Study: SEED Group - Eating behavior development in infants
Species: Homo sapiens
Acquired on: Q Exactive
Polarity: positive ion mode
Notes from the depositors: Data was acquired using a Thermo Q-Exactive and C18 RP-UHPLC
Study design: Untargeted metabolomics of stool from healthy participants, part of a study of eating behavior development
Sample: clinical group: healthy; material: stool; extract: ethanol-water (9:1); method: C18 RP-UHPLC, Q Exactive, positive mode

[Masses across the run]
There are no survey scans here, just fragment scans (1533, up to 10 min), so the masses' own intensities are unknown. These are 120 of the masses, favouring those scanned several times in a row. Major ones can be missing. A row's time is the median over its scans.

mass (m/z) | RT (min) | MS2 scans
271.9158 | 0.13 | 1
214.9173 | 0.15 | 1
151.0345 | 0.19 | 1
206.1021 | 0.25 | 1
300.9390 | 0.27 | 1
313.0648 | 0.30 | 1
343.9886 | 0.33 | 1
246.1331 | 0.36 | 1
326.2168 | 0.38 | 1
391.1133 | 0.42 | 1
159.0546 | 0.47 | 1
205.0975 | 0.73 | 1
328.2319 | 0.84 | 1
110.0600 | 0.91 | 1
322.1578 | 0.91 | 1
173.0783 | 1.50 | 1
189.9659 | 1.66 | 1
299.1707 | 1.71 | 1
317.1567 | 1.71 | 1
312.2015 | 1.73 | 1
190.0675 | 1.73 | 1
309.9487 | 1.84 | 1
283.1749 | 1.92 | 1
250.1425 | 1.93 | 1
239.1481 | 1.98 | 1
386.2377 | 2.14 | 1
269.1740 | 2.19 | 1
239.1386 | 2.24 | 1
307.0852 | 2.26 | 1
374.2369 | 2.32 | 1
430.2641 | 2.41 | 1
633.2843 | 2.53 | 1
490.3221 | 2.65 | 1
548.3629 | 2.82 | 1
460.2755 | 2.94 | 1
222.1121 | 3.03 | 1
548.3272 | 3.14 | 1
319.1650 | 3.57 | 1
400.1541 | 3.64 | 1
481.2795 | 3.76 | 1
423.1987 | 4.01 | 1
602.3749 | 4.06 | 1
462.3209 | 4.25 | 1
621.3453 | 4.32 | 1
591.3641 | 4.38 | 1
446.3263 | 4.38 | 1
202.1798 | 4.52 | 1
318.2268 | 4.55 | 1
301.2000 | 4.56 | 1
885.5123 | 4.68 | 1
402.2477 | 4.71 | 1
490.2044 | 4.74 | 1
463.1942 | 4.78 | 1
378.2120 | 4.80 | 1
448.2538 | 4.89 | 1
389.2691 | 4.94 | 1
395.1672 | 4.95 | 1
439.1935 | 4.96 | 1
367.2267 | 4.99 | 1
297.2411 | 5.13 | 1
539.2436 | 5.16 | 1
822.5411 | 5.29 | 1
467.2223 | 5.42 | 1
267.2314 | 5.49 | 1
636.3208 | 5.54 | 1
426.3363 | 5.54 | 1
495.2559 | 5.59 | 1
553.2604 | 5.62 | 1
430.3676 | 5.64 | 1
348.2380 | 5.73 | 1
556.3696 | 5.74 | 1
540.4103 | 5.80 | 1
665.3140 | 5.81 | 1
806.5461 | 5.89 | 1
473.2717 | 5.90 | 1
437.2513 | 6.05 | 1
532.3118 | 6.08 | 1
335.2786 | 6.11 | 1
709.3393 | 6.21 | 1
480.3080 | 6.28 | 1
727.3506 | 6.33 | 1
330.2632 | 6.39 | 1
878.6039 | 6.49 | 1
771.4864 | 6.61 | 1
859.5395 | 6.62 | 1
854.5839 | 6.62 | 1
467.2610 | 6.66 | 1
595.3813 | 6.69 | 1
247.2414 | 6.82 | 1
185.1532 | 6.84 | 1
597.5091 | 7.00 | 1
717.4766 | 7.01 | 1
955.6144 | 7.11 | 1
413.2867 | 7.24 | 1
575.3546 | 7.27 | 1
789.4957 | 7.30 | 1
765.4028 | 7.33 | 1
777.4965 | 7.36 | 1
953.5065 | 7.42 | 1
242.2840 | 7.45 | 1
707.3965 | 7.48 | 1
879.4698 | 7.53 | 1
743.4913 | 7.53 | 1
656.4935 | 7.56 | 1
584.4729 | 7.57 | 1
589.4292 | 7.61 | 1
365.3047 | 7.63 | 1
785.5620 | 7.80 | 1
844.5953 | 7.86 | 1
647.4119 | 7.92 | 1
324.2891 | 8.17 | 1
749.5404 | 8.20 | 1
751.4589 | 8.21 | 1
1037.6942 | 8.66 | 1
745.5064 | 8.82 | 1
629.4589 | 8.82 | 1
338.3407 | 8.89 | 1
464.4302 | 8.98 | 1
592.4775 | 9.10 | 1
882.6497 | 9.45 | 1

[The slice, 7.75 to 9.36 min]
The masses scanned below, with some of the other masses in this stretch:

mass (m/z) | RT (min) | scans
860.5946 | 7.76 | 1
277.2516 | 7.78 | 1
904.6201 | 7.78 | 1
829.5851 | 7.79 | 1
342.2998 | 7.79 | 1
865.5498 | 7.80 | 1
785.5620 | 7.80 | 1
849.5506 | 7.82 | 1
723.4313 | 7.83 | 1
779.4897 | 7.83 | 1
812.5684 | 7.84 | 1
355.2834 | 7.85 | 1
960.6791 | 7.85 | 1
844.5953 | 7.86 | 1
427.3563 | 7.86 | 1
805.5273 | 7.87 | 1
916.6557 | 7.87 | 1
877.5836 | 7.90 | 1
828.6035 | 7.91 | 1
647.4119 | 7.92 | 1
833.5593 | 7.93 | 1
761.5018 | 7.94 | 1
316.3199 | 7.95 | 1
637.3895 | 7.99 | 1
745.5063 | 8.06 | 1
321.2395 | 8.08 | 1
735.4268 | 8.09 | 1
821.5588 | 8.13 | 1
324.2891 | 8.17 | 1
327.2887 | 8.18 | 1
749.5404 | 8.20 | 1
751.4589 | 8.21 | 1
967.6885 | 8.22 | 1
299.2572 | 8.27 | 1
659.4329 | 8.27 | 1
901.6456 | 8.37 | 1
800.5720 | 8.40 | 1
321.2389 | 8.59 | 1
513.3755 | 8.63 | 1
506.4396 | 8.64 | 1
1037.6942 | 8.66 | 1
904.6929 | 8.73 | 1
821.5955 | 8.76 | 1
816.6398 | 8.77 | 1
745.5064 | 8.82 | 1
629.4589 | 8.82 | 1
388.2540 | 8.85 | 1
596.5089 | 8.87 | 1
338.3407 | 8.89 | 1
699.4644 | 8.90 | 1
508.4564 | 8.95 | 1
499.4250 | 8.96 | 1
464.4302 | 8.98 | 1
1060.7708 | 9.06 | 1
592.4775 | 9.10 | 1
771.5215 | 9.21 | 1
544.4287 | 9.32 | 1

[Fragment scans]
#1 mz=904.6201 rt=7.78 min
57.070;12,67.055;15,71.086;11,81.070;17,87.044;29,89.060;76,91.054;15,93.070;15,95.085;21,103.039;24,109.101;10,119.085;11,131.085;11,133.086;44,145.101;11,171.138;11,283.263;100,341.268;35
Likely formula C44H86O17 ([M+NH4]+, ion C44H90NO17+). A better scan would help confirm this.
Ranked candidates for C44H86O17 [M+NH4]+:
  CCCCCCCCCCCCCCCC(=O)OCCOCCOCCOCCOCCOCCOCCOCCOCCOCCOCCOCCOCCOCC(=O)O (in silico) (0.15)
  something else (0.85)
Assigned peaks:
  341.268 = C20H37O4+
  283.263 = C18H35O2+
  171.138 = C10H19O2+
  145.101 = C11H13+
  131.085 = C10H11+
  119.085 = C9H11+
  109.101 = C8H13+
  103.039 = C4H7O3+
  95.085 = C7H11+
  93.070 = C7H9+
  91.054 = C7H7+
  89.060 = C4H9O2+
  87.044 = C4H7O2+
  81.070 = C6H9+
  71.086 = C5H11+
  67.055 = C5H7+
  57.070 = C4H9+

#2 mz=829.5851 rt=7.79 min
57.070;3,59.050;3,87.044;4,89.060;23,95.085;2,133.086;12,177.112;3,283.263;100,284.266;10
[M+H]+ of C42H84O15; a weak lead is CCCCCCCCCCCCCCCC(=O)OCCOCCOCCOCCOCCOCCOCCOCCOCCOCCOCCOCCOCCO or something close to it.
Assigned peaks:
  283.263 = C18H35O2+
  89.060 = C4H9O2+
  87.044 = C4H7O2+

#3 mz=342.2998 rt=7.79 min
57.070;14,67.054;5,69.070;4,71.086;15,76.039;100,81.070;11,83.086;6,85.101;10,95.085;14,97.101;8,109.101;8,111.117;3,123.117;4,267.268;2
C20H39NO3, seen as [M+H]+. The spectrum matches N-Stearoylglycine, CCCCCCCCCCCCCCCCCC(=O)NCC(=O)O (MSI level 2). Chain isomers are possible.
Assigned peaks:
  267.268 = C18H35O+
  123.117 = C9H15+
  111.117 = C8H15+
  109.101 = C8H13+
  97.101 = C7H13+
  95.085 = C7H11+
  85.101 = C6H13+
  83.086 = C6H11+
  81.070 = C6H9+
  76.039 = C2H6NO2+
  71.086 = C5H11+
  69.070 = C5H9+
  67.054 = C5H7+
  57.070 = C4H9+

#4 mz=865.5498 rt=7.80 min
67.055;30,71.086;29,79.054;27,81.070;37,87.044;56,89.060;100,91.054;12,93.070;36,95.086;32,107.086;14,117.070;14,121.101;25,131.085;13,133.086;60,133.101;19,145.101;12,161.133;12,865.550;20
Likely formula C42H82O16 ([M+Na]+, ion C42H82NaO16+). Another ion of the same compound would help confirm this.
Assigned peaks:
  865.550 = C42H82NaO16+ precursor
  161.133 = C12H17+
  145.101 = C11H13+
  131.085 = C10H11+
  121.101 = C9H13+
  117.070 = C9H9+
  107.086 = C8H11+
  95.086 = C7H11+
  93.070 = C7H9+
  91.054 = C7H7+
  89.060 = C4H9O2+
  87.044 = C4H7O2+
  81.070 = C6H9+
  79.054 = C6H7+
  71.086 = C5H11+
  67.055 = C5H7+

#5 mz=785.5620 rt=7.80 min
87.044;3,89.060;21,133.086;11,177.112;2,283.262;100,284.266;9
[M+H]+ of C40H80O14; probably CCCCCCCCCCCCCCCC(=O)OCCOCCOCCOCCOCCOCCOCCOCCOCCOCCOCCOCCO or a near isomer.
Assigned peaks:
  283.262 = C18H35O2+
  89.060 = C4H9O2+

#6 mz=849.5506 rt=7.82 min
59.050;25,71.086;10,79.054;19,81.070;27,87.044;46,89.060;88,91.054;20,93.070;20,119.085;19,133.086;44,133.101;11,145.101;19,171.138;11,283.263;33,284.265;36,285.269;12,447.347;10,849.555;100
[M+Na]+ of C42H82O15; a weak lead is CCCCCCCCCC(=O)OCCOCCOCCOCCOCCOCCOCCOCCOCCOCCOCCOCCOC(=O)CCCCCCC or something close to it. Another ion of the same compound would help confirm this.
Assigned peaks:
  849.555 = C42H82NaO15+ precursor
  283.263 = C18H35O2+
  171.138 = C10H19O2+
  145.101 = C11H13+
  119.085 = C9H11+
  93.070 = C7H9+
  91.054 = C7H7+
  89.060 = C4H9O2+
  87.044 = C4H7O2+
  81.070 = C6H9+
  79.054 = C6H7+
  71.086 = C5H11+
  59.050 = C3H7O+

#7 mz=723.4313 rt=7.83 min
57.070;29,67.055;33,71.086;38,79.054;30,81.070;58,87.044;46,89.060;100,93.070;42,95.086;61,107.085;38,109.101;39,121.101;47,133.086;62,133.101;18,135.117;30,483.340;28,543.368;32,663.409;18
Best ion formula, uncertain: C39H63O12+. A better scan would help confirm this.
Assigned peaks:
  663.409 = C37H59O10+
  543.368 = C33H51O6+
  135.117 = C10H15+
  121.101 = C9H13+
  109.101 = C8H13+
  107.085 = C8H11+
  95.086 = C7H11+
  93.070 = C7H9+
  89.060 = C4H9O2+
  87.044 = C4H7O2+
  81.070 = C6H9+
  79.054 = C6H7+
  71.086 = C5H11+
  67.055 = C5H7+
  57.070 = C4H9+

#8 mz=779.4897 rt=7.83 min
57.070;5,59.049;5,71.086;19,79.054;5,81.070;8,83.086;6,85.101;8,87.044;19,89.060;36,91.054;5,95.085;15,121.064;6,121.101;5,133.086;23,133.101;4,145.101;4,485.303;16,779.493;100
Low-mass fragments fit 145.101 C11H13+, 121.101 C9H13+, 95.085 C7H11+, 91.054 C7H7+, 89.060 C4H9O2+, 87.044 C4H7O2+, 85.101 C6H13+, 83.086 C6H11+, 81.070 C6H9+, 79.054 C6H7+, 71.086 C5H11+, 59.049 C3H7O+, 57.070 C4H9+.

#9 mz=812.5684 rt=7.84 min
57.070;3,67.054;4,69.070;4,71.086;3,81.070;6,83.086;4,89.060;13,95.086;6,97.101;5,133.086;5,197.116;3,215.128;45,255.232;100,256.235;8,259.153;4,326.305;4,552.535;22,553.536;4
Best ion formula, uncertain: C41H82NO14+. A better scan would help confirm this.
Assigned peaks:
  552.535 = C35H70NO3+
  259.153 = C13H23O5+
  255.232 = C16H31O2+
  215.128 = C11H19O4+
  97.101 = C7H13+
  95.086 = C7H11+
  89.060 = C4H9O2+
  81.070 = C6H9+
  69.070 = C5H9+
  67.054 = C5H7+

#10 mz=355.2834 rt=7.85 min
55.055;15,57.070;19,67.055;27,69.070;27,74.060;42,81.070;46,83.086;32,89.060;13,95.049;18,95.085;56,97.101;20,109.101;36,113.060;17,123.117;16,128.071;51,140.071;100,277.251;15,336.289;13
Likely formula C21H38O4 ([M+H]+, ion C21H39O4+).
Assigned peaks:
  277.251 = C19H33O+
  123.117 = C9H15+
  113.060 = C6H9O2+
  109.101 = C8H13+
  97.101 = C7H13+
  95.085 = C7H11+
  95.049 = C6H7O+
  83.086 = C6H11+
  81.070 = C6H9+
  69.070 = C5H9+
  67.055 = C5H7+
  57.070 = C4H9+
  55.055 = C4H7+

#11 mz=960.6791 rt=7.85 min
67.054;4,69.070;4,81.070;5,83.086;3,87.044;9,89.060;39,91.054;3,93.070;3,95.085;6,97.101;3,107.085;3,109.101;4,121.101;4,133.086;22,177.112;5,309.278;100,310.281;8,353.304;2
Low-mass fragments fit 95.085 C7H11+, 89.060 C4H9O2+, 87.044 C4H7O2+.

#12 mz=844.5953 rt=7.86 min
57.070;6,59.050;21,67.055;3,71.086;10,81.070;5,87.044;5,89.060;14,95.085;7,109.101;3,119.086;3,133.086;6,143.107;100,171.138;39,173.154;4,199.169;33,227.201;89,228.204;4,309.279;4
Appears at about the same time as scan 6, and the two masses fit one molecule, C42H82O15, as [M+Na]+ there and [M+NH4]+ here. Going by this scan only: [M+NH4]+ of C42H82O15; a weak lead is CCCCCCCCCCCC(=O)OCCOCCOCCOCCOCCOCCOCCOCCOCCOCCOCCOCCOC(=O)CCCCC or something close to it.
Assigned peaks:
  227.201 = C14H27O2+
  199.169 = C12H23O2+
  171.138 = C10H19O2+
  143.107 = C8H15O2+
  95.085 = C7H11+
  89.060 = C4H9O2+
  87.044 = C4H7O2+
  81.070 = C6H9+
  71.086 = C5H11+
  59.050 = C3H7O+
  57.070 = C4H9+

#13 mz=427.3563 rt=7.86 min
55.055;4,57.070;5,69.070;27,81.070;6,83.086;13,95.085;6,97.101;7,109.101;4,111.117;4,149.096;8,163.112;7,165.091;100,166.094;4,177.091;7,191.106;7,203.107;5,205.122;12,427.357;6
Likely formula C29H46O2 ([M+H]+, ion C29H47O2+).
Ranked candidates for C29H46O2 [M+H]+:
  CC(C)=CCCC(C)=CCCC(C)CCCC1(C)CCc2c(C)c(O)c(C)c(C)c2O1 (0.49)
  something else (0.51)
Assigned peaks:
  427.357 = C29H47O2+ precursor
  205.122 = C13H17O2+
  203.107 = C13H15O2+
  191.106 = C12H15O2+
  177.091 = C11H13O2+
  165.091 = C10H13O2+
  163.112 = C11H15O+
  149.096 = C10H13O+
  109.101 = C8H13+
  97.101 = C7H13+
  95.085 = C7H11+
  83.086 = C6H11+
  81.070 = C6H9+
  69.070 = C5H9+
  57.070 = C4H9+
  55.055 = C4H7+

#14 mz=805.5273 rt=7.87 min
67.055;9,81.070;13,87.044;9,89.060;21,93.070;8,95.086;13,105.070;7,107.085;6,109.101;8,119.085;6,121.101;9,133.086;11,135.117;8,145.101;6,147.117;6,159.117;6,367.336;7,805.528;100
Best ion formula, uncertain: C40H78NaO14+. Another ion of the same compound would help confirm this.
Assigned peaks:
  805.528 = C40H78NaO14+ precursor
  367.336 = C27H43+
  159.117 = C12H15+
  147.117 = C11H15+
  145.101 = C11H13+
  135.117 = C10H15+
  121.101 = C9H13+
  119.085 = C9H11+
  109.101 = C8H13+
  107.085 = C8H11+
  105.070 = C8H9+
  95.086 = C7H11+
  93.070 = C7H9+
  89.060 = C4H9O2+
  87.044 = C4H7O2+
  81.070 = C6H9+
  67.055 = C5H7+

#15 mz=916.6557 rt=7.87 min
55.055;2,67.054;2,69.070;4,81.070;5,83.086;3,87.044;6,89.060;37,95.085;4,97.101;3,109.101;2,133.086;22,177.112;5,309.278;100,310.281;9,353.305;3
[M+NH4]+ of C46H90O16; probably CCCCCCCCC=CCCCCCCCC(=O)OCCOCCOCCOCCOCCOCCOCCOCCOCCOCCOCCOCCOCCOCCO or a near isomer.
Assigned peaks:
  309.278 = C20H37O2+
  177.112 = C8H17O4+
  95.085 = C7H11+
  89.060 = C4H9O2+
  87.044 = C4H7O2+
  81.070 = C6H9+

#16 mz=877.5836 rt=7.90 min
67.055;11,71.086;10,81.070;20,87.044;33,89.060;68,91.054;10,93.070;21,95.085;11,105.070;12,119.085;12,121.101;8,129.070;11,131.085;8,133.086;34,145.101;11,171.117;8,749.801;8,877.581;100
Low-mass fragments fit 171.117 C13H15+, 145.101 C11H13+, 131.085 C10H11+, 129.070 C10H9+, 121.101 C9H13+, 119.085 C9H11+, 105.070 C8H9+, 95.085 C7H11+, 93.070 C7H9+, 91.054 C7H7+, 89.060 C4H9O2+, 87.044 C4H7O2+, 81.070 C6H9+, 71.086 C5H11+, 67.055 C5H7+.

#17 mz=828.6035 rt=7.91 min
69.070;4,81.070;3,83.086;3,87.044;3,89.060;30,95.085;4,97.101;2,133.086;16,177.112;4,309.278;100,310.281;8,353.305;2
[M+NH4]+ of C42H82O14; a weak lead is CCCCCCCCC=CCCCCCCCC(=O)OCCOCCOCCOCCOCCOCCOCCOCCOCCOCCOCCOCCO or something close to it.
Assigned peaks:
  309.278 = C20H37O2+
  89.060 = C4H9O2+

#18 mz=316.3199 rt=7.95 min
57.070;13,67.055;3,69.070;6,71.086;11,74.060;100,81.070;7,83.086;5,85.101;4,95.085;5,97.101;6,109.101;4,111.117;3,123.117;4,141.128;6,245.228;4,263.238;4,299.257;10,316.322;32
Best ion formula, uncertain: C19H42NO2+.
Assigned peaks:
  316.322 = C19H42NO2+ precursor
  141.128 = C9H17O+
  123.117 = C9H15+
  97.101 = C7H13+
  95.085 = C7H11+
  83.086 = C6H11+
  81.070 = C6H9+
  74.060 = C3H8NO+
  71.086 = C5H11+
  69.070 = C5H9+
  57.070 = C4H9+

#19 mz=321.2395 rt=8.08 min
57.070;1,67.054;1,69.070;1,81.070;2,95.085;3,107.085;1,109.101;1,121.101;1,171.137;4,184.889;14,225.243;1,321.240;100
Best ion formula, uncertain: C18H34NaO3+. Another ion of the same compound would help confirm this.

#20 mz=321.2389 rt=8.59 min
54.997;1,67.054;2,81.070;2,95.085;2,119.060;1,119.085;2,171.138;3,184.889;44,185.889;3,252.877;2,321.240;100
Ion formula C18H34NaO3+; adduct and structure open. Another ion of the same compound would help confirm this.

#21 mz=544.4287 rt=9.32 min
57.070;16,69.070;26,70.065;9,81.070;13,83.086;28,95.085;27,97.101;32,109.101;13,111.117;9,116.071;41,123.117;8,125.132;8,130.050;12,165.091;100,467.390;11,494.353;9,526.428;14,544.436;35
Low-mass fragments fit 130.050 C5H8NO3+, 125.132 C9H17+, 123.117 C9H15+, 116.071 C5H10NO2+, 111.117 C8H15+, 109.101 C8H13+, 97.101 C7H13+, 95.085 C7H11+, 83.086 C6H11+, 81.070 C6H9+, 70.065 C4H8N+, 69.070 C5H9+, 57.070 C4H9+.

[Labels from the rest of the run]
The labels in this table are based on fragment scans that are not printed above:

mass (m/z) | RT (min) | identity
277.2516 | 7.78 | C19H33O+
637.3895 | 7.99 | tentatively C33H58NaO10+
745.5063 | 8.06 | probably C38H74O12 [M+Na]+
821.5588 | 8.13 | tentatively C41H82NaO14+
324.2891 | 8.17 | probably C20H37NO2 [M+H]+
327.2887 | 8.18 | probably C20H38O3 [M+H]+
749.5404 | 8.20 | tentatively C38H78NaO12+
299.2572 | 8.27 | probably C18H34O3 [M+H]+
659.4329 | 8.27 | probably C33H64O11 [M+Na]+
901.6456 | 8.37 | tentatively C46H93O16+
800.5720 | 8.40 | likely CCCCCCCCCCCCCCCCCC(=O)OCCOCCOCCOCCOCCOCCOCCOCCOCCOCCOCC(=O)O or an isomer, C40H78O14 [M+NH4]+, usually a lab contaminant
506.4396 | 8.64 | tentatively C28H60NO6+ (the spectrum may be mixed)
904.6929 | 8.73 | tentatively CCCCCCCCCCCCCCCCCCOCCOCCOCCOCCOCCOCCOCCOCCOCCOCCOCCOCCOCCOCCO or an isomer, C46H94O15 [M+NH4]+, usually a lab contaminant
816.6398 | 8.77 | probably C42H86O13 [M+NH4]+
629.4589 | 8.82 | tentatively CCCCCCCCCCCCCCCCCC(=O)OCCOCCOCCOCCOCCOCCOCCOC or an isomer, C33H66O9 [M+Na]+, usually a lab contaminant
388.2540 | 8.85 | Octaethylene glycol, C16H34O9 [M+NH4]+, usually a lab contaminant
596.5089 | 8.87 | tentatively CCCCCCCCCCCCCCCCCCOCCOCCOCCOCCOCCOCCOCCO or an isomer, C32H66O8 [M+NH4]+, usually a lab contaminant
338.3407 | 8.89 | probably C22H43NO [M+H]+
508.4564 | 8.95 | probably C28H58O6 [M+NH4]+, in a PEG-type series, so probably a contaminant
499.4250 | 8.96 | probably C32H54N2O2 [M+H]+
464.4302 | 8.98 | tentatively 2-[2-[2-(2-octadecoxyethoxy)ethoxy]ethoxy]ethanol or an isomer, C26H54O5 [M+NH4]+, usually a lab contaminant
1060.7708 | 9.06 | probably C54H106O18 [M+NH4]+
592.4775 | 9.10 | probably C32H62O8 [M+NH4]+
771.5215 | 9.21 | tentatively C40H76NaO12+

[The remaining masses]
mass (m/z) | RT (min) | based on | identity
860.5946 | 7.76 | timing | probably [M+NH4]+ of the molecule that gives 865.5498 (C42H82O16)
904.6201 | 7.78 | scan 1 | probably C44H86O17 [M+NH4]+
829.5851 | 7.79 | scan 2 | tentatively CCCCCCCCCCCCCCCC(=O)OCCOCCOCCOCCOCCOCCOCCOCCOCCOCCOCCOCCOCCO or an isomer, C42H84O15 [M+H]+, usually a lab contaminant
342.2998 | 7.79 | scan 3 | putatively N-Stearoylglycine or an isomer, C20H39NO3 [M+H]+
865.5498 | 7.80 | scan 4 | probably C42H82O16 [M+Na]+
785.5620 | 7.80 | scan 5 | likely CCCCCCCCCCCCCCCC(=O)OCCOCCOCCOCCOCCOCCOCCOCCOCCOCCOCCOCCO or an isomer, C40H80O14 [M+H]+, usually a lab contaminant
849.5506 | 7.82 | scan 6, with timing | tentatively CCCCCCCCCC(=O)OCCOCCOCCOCCOCCOCCOCCOCCOCCOCCOCCOCCOC(=O)CCCCCCC or an isomer, C42H82O15 [M+Na]+, usually a lab contaminant, though it may just be [M+Na]+ of the molecule that gives 844.5953 (C42H82O15), usually a lab contaminant
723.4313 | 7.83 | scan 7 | tentatively C39H63O12+
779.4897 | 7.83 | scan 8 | unassigned
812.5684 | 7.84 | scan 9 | tentatively C41H82NO14+
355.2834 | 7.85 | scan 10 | probably C21H38O4 [M+H]+
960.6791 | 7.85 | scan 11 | unassigned
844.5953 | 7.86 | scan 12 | tentatively CCCCCCCCCCCC(=O)OCCOCCOCCOCCOCCOCCOCCOCCOCCOCCOCCOCCOC(=O)CCCCC or an isomer, C42H82O15 [M+NH4]+, usually a lab contaminant
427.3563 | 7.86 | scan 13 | probably C29H46O2 [M+H]+
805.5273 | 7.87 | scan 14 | tentatively C40H78NaO14+
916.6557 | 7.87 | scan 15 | likely CCCCCCCCC=CCCCCCCCC(=O)OCCOCCOCCOCCOCCOCCOCCOCCOCCOCCOCCOCCOCCOCCO or an isomer, C46H90O16 [M+NH4]+, usually a lab contaminant
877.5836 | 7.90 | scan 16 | unassigned
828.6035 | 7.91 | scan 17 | tentatively CCCCCCCCC=CCCCCCCCC(=O)OCCOCCOCCOCCOCCOCCOCCOCCOCCOCCOCCOCCO or an isomer, C42H82O14 [M+NH4]+, usually a lab contaminant
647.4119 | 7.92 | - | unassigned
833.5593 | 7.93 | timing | probably [M+Na]+ of the molecule that gives 828.6035 (C42H82O14), usually a lab contaminant
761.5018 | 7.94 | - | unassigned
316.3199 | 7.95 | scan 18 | tentatively C19H42NO2+
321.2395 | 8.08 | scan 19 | tentatively C18H34NaO3+
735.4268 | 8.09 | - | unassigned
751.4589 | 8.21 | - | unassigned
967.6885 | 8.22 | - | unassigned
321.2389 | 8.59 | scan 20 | probably C18H34NaO3+
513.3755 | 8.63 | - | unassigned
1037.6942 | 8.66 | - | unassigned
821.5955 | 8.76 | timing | probably [M+Na]+ of the molecule that gives 816.6398 (C42H86O13)
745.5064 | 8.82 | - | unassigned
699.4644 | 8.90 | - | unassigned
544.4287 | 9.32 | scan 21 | unassigned

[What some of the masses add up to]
- At 7.80 min, 2 masses probably come from one molecule, C42H82O16: 865.5498 [M+Na]+ and 860.5946 [M+NH4]+.
- At 7.91 min, 2 masses probably come from one molecule, tentatively CCCCCCCCC=CCCCCCCCC(=O)OCCOCCOCCOCCOCCOCCOCCOCCOCCOCCOCCOCCO or an isomer (C42H82O14), usually a lab contaminant: 828.6035 [M+NH4]+ and 833.5593 [M+Na]+.
- At 8.77 min, 2 masses probably come from one molecule, C42H86O13: 816.6398 [M+NH4]+ and 821.5955 [M+Na]+.